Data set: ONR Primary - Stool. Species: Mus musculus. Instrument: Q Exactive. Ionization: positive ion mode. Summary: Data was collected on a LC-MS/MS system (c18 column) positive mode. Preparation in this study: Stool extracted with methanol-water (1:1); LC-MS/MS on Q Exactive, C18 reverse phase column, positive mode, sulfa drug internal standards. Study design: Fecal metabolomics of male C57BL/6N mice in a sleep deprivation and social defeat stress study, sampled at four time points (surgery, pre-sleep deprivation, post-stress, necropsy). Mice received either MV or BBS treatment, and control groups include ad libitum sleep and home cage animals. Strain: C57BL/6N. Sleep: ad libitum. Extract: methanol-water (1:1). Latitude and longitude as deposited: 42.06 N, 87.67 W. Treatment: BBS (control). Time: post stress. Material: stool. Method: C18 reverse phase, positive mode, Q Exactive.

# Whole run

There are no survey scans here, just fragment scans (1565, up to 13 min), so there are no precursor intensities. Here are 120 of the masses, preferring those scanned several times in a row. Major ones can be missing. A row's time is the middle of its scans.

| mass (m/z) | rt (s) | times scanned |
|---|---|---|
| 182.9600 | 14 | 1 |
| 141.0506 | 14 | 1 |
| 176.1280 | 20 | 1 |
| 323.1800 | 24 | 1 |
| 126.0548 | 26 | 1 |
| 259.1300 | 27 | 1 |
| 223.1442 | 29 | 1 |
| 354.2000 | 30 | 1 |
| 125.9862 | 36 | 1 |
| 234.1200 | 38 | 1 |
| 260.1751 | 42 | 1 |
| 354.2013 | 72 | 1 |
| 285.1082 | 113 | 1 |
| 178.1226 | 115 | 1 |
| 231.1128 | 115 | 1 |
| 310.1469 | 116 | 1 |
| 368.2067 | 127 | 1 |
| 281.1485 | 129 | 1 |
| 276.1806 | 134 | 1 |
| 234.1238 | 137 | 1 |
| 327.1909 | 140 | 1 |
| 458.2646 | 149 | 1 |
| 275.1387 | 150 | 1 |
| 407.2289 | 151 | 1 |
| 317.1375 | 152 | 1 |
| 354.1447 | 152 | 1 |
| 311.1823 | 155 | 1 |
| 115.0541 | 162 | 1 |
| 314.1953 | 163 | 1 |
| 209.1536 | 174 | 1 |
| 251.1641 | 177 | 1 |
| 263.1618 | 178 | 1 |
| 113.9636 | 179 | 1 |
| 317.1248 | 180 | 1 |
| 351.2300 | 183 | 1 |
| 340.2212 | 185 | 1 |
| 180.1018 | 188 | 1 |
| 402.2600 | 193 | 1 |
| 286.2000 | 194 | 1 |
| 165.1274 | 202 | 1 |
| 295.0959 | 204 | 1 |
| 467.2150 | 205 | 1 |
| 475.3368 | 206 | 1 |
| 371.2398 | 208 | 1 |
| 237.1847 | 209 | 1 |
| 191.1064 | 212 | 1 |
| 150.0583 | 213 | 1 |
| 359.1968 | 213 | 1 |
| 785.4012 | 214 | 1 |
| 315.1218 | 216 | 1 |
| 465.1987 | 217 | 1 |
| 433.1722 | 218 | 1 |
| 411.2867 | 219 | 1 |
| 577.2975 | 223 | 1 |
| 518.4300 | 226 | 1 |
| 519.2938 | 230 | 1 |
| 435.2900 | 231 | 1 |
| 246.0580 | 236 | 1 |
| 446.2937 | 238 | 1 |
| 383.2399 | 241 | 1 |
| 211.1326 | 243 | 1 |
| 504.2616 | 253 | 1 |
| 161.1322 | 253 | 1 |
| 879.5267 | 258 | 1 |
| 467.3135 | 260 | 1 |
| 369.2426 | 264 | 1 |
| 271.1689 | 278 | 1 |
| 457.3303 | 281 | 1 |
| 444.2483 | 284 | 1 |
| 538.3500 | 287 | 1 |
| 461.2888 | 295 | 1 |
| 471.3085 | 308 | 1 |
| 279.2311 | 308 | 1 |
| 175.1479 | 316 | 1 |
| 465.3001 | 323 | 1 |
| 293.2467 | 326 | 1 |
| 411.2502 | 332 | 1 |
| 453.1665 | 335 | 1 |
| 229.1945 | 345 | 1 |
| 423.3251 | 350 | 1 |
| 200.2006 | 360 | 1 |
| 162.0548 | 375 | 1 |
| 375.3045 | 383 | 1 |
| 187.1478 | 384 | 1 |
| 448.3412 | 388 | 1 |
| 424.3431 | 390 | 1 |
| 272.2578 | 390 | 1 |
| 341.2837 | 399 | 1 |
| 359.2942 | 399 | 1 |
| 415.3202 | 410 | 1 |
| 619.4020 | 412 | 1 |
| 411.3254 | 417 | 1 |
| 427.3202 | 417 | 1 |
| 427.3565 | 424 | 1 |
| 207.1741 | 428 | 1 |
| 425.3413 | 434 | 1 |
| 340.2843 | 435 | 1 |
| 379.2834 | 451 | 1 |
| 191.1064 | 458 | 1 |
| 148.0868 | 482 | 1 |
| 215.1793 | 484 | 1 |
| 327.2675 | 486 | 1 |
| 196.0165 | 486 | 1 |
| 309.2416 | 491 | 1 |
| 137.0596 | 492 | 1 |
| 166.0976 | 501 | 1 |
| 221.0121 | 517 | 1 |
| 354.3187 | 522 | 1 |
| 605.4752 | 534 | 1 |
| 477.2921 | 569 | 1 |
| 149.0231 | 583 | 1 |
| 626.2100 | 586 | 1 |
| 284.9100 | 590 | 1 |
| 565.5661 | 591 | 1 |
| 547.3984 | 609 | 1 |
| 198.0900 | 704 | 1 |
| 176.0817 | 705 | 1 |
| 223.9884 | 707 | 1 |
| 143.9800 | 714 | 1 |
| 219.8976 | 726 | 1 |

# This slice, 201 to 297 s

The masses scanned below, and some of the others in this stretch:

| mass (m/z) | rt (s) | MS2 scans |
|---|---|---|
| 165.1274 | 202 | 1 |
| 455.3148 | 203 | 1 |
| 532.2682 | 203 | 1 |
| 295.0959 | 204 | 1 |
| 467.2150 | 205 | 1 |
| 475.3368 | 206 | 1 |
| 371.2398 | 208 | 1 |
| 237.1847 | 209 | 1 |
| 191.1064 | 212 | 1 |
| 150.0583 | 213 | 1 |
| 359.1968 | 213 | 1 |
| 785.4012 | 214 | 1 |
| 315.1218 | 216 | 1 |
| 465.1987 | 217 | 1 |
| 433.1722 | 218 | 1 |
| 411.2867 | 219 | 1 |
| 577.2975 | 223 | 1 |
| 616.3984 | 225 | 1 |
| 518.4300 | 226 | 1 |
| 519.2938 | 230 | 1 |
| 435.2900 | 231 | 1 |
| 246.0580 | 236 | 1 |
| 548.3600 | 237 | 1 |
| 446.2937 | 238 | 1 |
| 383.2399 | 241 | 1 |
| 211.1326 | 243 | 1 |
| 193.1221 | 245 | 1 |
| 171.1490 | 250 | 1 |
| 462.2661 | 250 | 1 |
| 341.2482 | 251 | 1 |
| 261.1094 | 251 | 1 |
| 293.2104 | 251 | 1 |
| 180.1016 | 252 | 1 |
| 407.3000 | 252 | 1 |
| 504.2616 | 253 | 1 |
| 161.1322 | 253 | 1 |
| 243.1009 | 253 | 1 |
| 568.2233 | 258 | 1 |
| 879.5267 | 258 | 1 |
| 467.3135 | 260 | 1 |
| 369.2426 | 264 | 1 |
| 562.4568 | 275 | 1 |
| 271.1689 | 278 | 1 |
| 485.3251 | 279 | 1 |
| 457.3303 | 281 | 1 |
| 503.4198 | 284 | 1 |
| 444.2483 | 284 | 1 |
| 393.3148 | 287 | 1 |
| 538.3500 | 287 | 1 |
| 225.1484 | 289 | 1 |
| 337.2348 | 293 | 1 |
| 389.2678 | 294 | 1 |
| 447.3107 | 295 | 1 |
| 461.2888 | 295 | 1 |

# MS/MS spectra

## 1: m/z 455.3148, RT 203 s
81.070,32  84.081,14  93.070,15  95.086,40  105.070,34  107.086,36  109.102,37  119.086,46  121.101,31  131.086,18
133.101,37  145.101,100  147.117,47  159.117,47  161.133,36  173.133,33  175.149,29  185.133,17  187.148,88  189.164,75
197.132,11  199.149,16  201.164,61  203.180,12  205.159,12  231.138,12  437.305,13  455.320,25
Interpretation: Mass differences fit H2O to 437.305. By mass alone: 161.133 C12H17+, 147.117 C11H15+, 145.101 C11H13+, 133.101 C10H13+, 121.101 C9H13+, 119.086 C9H11+, 109.102 C8H13+, 107.086 C8H11+, 105.070 C8H9+, 95.086 C7H11+, 93.070 C7H9+, 84.081 C5H10N+, 81.070 C6H9+. No confident formula. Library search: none.

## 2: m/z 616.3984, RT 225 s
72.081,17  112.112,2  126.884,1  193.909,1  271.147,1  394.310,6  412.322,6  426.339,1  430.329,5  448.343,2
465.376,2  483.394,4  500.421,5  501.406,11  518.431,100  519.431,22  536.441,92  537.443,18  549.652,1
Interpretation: Ion C31H58N3O7S+, likely [M+H]+ of C31H57N3O7S; structure open.
Peak formulas, by exact mass:
  72.081 C4H10N+
  394.310 C19H44N3O3S+
  501.406 C28H57N2O3S+
  518.431 C31H56N3O3+
  536.441 C31H58N3O4+
Chance of each structure for C31H57N3O7S [M+H]+:
  CC(CCC(=O)NCCCCNCCCN)C1CCC2C3C(O)CC4CC(OS(=O)(=O)O)CCC4(C)C3CC(O)C12C (in silico) 7%
  CC(CCC(=O)NCCCNCCCCN)C1CCC2C3C(O)CC4CC(OS(=O)(=O)O)CCC4(C)C3CC(O)C12C (in silico) 7%
  something else 86%

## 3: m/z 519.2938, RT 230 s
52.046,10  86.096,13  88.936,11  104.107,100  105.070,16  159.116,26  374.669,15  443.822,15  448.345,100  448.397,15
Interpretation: By mass alone: 159.116 C12H15+, 105.070 C8H9+, 104.107 C5H14NO+, 86.096 C5H12N+. Often a marker: 104.107 (choline); isomers are possible. No confident formula. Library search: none.

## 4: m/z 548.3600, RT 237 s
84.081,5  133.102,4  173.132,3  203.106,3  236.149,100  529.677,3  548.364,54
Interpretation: By mass alone: 84.081 C5H10N+. Candidate ion formulas, none certain: C28H54NO7S+, score 0.13. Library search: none.

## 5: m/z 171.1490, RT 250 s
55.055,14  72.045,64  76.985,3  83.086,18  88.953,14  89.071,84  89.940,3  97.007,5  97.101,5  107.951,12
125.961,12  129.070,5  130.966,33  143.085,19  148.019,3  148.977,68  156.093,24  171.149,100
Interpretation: [M+H]+ of C9H18N2O; best candidate, uncertain: 3-Cyclohexyl-1,1-dimethylurea, CN(C)C(=O)NC1CCCCC1.

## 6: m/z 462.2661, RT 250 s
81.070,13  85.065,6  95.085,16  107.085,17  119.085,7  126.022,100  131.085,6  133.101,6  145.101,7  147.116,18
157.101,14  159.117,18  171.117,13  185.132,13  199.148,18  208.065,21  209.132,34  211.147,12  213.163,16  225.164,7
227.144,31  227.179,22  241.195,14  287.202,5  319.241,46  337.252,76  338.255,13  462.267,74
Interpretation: Best ion formula, uncertain: C26H40NO4S+.
Peak formulas, by exact mass:
  81.070 C6H9+
  85.065 C5H9O+
  95.085 C7H11+
  107.085 C8H11+
  119.085 C9H11+
  126.022 C2H8NO3S+
  131.085 C10H11+
  133.101 C10H13+
  145.101 C11H13+
  147.116 C11H15+
  157.101 C12H13+
  159.117 C12H15+
  171.117 C13H15+
  185.132 C14H17+
  199.148 C15H19+
  209.132 C16H17+
  211.147 C16H19+
  213.163 C16H21+
  225.164 C17H21+
  227.144 C16H19O+
  227.179 C17H23+
  241.195 C18H25+
  287.202 C16H31O2S+
  319.241 C24H31+
  337.252 C24H33O+
  462.267 C26H40NO4S+ (precursor)

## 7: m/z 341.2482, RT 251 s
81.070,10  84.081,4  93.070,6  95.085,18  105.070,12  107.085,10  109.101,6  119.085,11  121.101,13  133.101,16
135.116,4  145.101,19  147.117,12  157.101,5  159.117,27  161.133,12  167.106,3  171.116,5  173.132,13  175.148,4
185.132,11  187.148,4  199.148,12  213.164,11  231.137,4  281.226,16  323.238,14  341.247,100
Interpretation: Mass differences fit H2O to 323.238. By mass alone: 173.132 C13H17+, 171.116 C13H15+, 161.133 C12H17+, 159.117 C12H15+, 157.101 C12H13+, 147.117 C11H15+, 145.101 C11H13+, 135.116 C10H15+, 133.101 C10H13+, 121.101 C9H13+, 119.085 C9H11+, 109.101 C8H13+, 107.085 C8H11+, 105.070 C8H9+, 95.085 C7H11+, 93.070 C7H9+, 84.081 C5H10N+, 81.070 C6H9+. No confident formula. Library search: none.

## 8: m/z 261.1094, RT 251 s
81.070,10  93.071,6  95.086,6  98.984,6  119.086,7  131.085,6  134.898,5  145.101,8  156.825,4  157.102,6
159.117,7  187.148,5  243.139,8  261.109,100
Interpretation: Best ion formula, uncertain: C13H18NaO4+.
Peak formulas, by exact mass:
  81.070 C6H9+
  93.071 C7H9+
  95.086 C7H11+
  119.086 C9H11+
  131.085 C10H11+
  145.101 C11H13+
  157.102 C12H13+
  159.117 C12H15+
  261.109 C13H18NaO4+ (precursor)
Chance of each structure for C13H18O4 [M+Na]+:
  CC(=O)OCC1C2C=CC(C2)C1COC(C)=O 29%
  something else 71%

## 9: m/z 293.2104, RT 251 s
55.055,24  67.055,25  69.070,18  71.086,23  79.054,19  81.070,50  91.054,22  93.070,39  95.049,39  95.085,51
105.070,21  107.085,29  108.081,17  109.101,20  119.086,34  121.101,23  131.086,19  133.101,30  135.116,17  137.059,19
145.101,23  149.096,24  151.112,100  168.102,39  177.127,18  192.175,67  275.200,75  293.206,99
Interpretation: Mass differences fit H2O to 275.200. By mass alone: 151.112 C10H15O+, 149.096 C10H13O+, 145.101 C11H13+, 135.116 C10H15+, 133.101 C10H13+, 131.086 C10H11+, 121.101 C9H13+, 119.086 C9H11+, 109.101 C8H13+, 107.085 C8H11+, 105.070 C8H9+, 95.085 C7H11+, 95.049 C6H7O+, 93.070 C7H9+, 91.054 C7H7+, 81.070 C6H9+, 79.054 C6H7+, 71.086 C5H11+, 69.070 C5H9+, 67.055 C5H7+, 55.055 C4H7+. Often a marker: 91.054 (benzyl or tropylium); isomers are possible. No confident formula. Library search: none.

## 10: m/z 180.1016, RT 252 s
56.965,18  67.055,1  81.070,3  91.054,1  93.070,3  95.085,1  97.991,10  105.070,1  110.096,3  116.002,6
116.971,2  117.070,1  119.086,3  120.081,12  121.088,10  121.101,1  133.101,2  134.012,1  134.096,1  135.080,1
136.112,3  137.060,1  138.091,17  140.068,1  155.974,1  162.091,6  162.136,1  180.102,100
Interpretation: The ion is C10H14NO2+.
Peak formulas, by exact mass:
  67.055 C5H7+
  81.070 C6H9+
  91.054 C7H7+
  93.070 C7H9+
  95.085 C7H11+
  105.070 C8H9+
  110.096 C7H12N+
  117.070 C9H9+
  119.086 C9H11+
  120.081 C8H10N+
  121.088 C8H11N+•
  121.101 C9H13+
  134.096 C9H12N+
  135.080 C9H11O+
  136.112 C9H14N+
  137.060 C8H9O2+
  138.091 C8H12NO+
  162.091 C10H12NO+
  180.102 C10H14NO2+ (precursor)

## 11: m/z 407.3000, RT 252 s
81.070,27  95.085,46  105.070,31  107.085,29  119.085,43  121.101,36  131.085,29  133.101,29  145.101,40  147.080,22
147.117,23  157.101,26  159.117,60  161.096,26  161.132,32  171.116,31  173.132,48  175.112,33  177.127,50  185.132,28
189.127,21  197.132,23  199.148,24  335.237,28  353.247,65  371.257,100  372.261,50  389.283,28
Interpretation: Ion C24H40NO4+, likely [M+NH4]+ of C24H36O4; structure open. The selected precursor is its M+1 isotope peak.

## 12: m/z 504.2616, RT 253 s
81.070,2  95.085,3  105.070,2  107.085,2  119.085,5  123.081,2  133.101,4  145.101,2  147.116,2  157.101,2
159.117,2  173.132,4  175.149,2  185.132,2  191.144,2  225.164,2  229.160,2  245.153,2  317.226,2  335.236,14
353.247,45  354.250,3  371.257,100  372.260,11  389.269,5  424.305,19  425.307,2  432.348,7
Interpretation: Ion C24H42NO8S+, likely [M+NH4]+ of C24H38O8S; structure open. Some main peaks are unassigned, so the spectrum may be mixed.

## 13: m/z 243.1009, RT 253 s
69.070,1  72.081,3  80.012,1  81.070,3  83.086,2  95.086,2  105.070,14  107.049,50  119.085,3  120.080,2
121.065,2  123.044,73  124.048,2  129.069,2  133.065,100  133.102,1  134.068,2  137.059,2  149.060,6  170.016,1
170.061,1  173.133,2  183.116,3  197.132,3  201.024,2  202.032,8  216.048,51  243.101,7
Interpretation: [M+H]+ of C15H14O3, probably Equol, Oc1ccc(C2COc3cc(O)ccc3C2)cc1.
Peak formulas, by exact mass:
  105.070 C8H9+
  107.049 C7H7O+ hydroxybenzyl
  123.044 C7H7O2+
  133.065 C9H9O+
  149.060 C9H9O2+
  243.101 C15H15O3+ (precursor)
Chance of each structure for C15H14O3 [M+H]+:
  Equol, Oc1ccc(C2COc3cc(O)ccc3C2)cc1 88%
  something else 12%

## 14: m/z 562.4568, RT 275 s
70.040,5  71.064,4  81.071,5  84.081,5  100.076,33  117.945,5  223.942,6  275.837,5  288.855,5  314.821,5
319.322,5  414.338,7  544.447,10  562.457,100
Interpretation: Ion C33H60N3O4+, likely [M+H]+ of C33H59N3O4; structure open.
Peak formulas, by exact mass:
  81.071 C6H9+
  84.081 C5H10N+
  100.076 C5H10NO+
  544.447 C33H58N3O3+
  562.457 C33H60N3O4+ (precursor)
Chance of each structure for C33H59N3O4 [M+H]+:
  CC(=O)NCCCCNCCCNC(=O)CCC(C)C1CCC2C3CCC4CC(O)CCC4(C)C3CC(O)C12C 13%
  N-acetyl-spermidine-CDCA, CC(=O)NCCCCNCCCNC(=O)CCC(C)C1CCC2C3C(O)CC4CC(O)CCC4(C)C3CCC12C 7%
  CC(=O)NCCCCNCCCNC(=O)CCC(C)C1CCC2C3CC(O)C4CC(O)CCC4(C)C3CCC12C 6%
  something else 74%

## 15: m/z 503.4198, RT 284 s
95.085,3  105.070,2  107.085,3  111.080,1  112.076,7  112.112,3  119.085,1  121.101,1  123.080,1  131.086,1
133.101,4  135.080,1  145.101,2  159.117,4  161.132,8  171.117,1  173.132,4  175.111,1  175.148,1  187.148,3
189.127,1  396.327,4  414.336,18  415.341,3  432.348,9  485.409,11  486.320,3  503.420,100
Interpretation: [M+H]+ of C31H54N2O3; a weak lead is CC(CCC(=O)NCCCN1CCCC1)C1CCC2C3C(O)CC4CC(O)CCC4(C)C3CCC12C or something close to it. Likely class: Steroids and steroid derivatives.
Peak formulas, by exact mass:
  95.085 C7H11+
  105.070 C8H9+
  107.085 C8H11+
  111.080 C7H11O+
  112.076 C6H10NO+
  112.112 C7H14N+
  119.085 C9H11+
  121.101 C9H13+
  123.080 C8H11O+
  131.086 C10H11+
  133.101 C10H13+
  135.080 C9H11O+
  145.101 C11H13+
  159.117 C12H15+
  161.132 C12H17+
  171.117 C13H15+
  173.132 C13H17+
  175.111 C12H15O+
  175.148 C13H19+
  187.148 C14H19+
  189.127 C13H17O+
  414.336 C27H44NO2+
  432.348 C27H46NO3+
  485.409 C31H53N2O2+
  503.420 C31H55N2O3+ (precursor)
Chance of each structure for C31H54N2O3 [M+H]+:
  CC(CCC(=O)NCCCN1CCCC1)C1CCC2C3C(O)CC4CC(O)CCC4(C)C3CCC12C 10%
  CC(CCC(=O)NCCCN1CCCC1)C1CCC2C3CCC4CC(O)CCC4(C)C3CC(O)C12C (in silico) 3%
  something else 87%

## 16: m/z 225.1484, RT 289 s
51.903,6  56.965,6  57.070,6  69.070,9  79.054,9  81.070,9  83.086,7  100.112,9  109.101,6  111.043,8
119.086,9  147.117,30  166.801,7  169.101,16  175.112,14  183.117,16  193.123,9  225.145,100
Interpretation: Mass differences fit CH4O to 193.123. By mass alone: 147.117 C11H15+, 119.086 C9H11+, 109.101 C8H13+, 100.112 C6H14N+, 83.086 C6H11+, 81.070 C6H9+, 79.054 C6H7+, 69.070 C5H9+, 57.070 C4H9+. No confident formula. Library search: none.

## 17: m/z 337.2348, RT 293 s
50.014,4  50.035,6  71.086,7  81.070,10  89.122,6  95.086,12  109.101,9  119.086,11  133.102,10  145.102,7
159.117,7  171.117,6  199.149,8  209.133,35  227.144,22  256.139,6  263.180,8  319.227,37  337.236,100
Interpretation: Best ion formula, uncertain: C18H34NaO4+. This scan alone may not settle the call.

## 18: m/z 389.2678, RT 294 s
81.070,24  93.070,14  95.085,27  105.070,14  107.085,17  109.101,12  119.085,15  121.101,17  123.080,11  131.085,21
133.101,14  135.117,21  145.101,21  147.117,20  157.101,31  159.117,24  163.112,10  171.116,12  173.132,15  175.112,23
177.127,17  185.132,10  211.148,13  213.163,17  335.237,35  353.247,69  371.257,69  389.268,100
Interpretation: Ion C24H37O4+, likely [M+H-2H2O]+ of C24H40O6; structure open.
Peak formulas, by exact mass:
  81.070 C6H9+
  93.070 C7H9+
  95.085 C7H11+
  105.070 C8H9+
  107.085 C8H11+
  109.101 C8H13+
  119.085 C9H11+
  121.101 C9H13+
  123.080 C8H11O+
  131.085 C10H11+
  133.101 C10H13+
  135.117 C10H15+
  145.101 C11H13+
  147.117 C11H15+
  157.101 C12H13+
  159.117 C12H15+
  163.112 C11H15O+
  171.116 C13H15+
  173.132 C13H17+
  175.112 C12H15O+
  177.127 C12H17O+
  185.132 C14H17+
  211.148 C16H19+
  213.163 C16H21+
  335.237 C24H31O+
  353.247 C24H33O2+
  371.257 C24H35O3+
  389.268 C24H37O4+ (precursor)
Chance of each structure:
  3beta,7alpha,12alpha-Trihydroxychol-5-en-24-oic Acid, CC(CCC(=O)O)C1CCC2C3C(O)C=C4CC(O)CCC4(C)C3CC(O)C12C as [M+H-H2O]+ 11%
  CC(CCC(=O)O)C1CCC2C3C(O)C(O)C4CC(O)CCC4(C)C3CC(O)C12C as [M+H-2H2O]+ 5%
  CC(CCC(=O)O)C1CCC2C3C(=O)C(O)C4CC(O)CCC4(C)C3CCC12C as [M+H-H2O]+ 4%
  something else 80%

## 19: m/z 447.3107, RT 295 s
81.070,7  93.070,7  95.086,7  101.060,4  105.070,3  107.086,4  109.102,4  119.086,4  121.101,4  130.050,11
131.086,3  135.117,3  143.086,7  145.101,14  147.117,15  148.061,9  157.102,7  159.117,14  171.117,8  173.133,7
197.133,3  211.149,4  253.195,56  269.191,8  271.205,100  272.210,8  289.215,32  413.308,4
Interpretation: Ion C27H43O5+, likely [M+H]+ of C27H42O5; structure open.
Peak formulas, by exact mass:
  81.070 C6H9+
  93.070 C7H9+
  95.086 C7H11+
  107.086 C8H11+
  121.101 C9H13+
  143.086 C11H11+
  145.101 C11H13+
  147.117 C11H15+
  157.102 C12H13+
  159.117 C12H15+
  171.117 C13H15+
  173.133 C13H17+
  211.149 C16H19+
  253.195 C19H25+
  269.191 C19H25O+
  271.205 C19H27O+
  289.215 C19H29O2+

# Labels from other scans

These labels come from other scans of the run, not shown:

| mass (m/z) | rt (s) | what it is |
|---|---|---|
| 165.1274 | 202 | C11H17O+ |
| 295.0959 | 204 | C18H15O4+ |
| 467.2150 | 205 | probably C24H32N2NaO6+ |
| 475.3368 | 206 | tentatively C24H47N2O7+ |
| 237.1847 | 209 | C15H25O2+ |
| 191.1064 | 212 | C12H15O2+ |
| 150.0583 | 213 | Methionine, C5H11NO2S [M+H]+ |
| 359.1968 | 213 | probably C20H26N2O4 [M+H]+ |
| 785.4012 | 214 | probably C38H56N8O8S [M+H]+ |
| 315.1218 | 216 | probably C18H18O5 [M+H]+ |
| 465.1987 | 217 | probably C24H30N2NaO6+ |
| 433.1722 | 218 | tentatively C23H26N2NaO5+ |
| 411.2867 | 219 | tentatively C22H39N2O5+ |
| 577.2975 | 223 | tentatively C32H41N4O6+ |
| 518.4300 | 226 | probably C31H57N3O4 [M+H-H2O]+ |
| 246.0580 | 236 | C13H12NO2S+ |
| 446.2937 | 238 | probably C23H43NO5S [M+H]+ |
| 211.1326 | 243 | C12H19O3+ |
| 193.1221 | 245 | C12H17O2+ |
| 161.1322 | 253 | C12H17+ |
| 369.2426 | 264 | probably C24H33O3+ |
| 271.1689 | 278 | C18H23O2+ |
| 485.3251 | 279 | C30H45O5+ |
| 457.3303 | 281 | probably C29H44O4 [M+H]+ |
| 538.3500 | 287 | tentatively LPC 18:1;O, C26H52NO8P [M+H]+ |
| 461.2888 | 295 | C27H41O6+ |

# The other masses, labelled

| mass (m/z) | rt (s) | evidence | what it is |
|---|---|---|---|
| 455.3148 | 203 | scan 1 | unknown |
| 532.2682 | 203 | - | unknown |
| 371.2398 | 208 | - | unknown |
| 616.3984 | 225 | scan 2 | probably C31H57N3O7S [M+H]+ |
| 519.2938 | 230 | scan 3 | unknown |
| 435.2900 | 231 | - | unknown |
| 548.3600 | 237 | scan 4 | unknown |
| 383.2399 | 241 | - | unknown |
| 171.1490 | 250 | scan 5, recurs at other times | tentatively 3-Cyclohexyl-1,1-dimethylurea, C9H18N2O [M+H]+ (perhaps background, or a peak's tail) |
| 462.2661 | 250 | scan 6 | tentatively C26H40NO4S+ |
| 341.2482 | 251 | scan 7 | unknown |
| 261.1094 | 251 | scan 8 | tentatively C13H18NaO4+ |
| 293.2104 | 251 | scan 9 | unknown |
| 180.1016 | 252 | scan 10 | C10H14NO2+ |
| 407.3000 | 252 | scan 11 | perhaps an isotope peak of C24H40NO4+ |
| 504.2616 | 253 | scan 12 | probably C24H38O8S [M+NH4]+ (the spectrum may be mixed) |
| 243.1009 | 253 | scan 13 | likely Equol, C15H14O3 [M+H]+ |
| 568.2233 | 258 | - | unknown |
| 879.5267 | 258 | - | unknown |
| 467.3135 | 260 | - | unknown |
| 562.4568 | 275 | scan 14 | probably C33H59N3O4 [M+H]+ |
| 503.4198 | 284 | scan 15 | tentatively CC(CCC(=O)NCCCN1CCCC1)C1CCC2C3C(O)CC4CC(O)CCC4(C)C3CCC12C or an isomer, C31H54N2O3 [M+H]+ |
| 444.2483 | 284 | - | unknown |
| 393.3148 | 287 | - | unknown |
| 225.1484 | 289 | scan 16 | unknown |
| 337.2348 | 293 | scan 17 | tentatively C18H34NaO4+ |
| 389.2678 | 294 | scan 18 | probably C24H40O6 [M+H-2H2O]+ |
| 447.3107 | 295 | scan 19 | probably C27H42O5 [M+H]+ |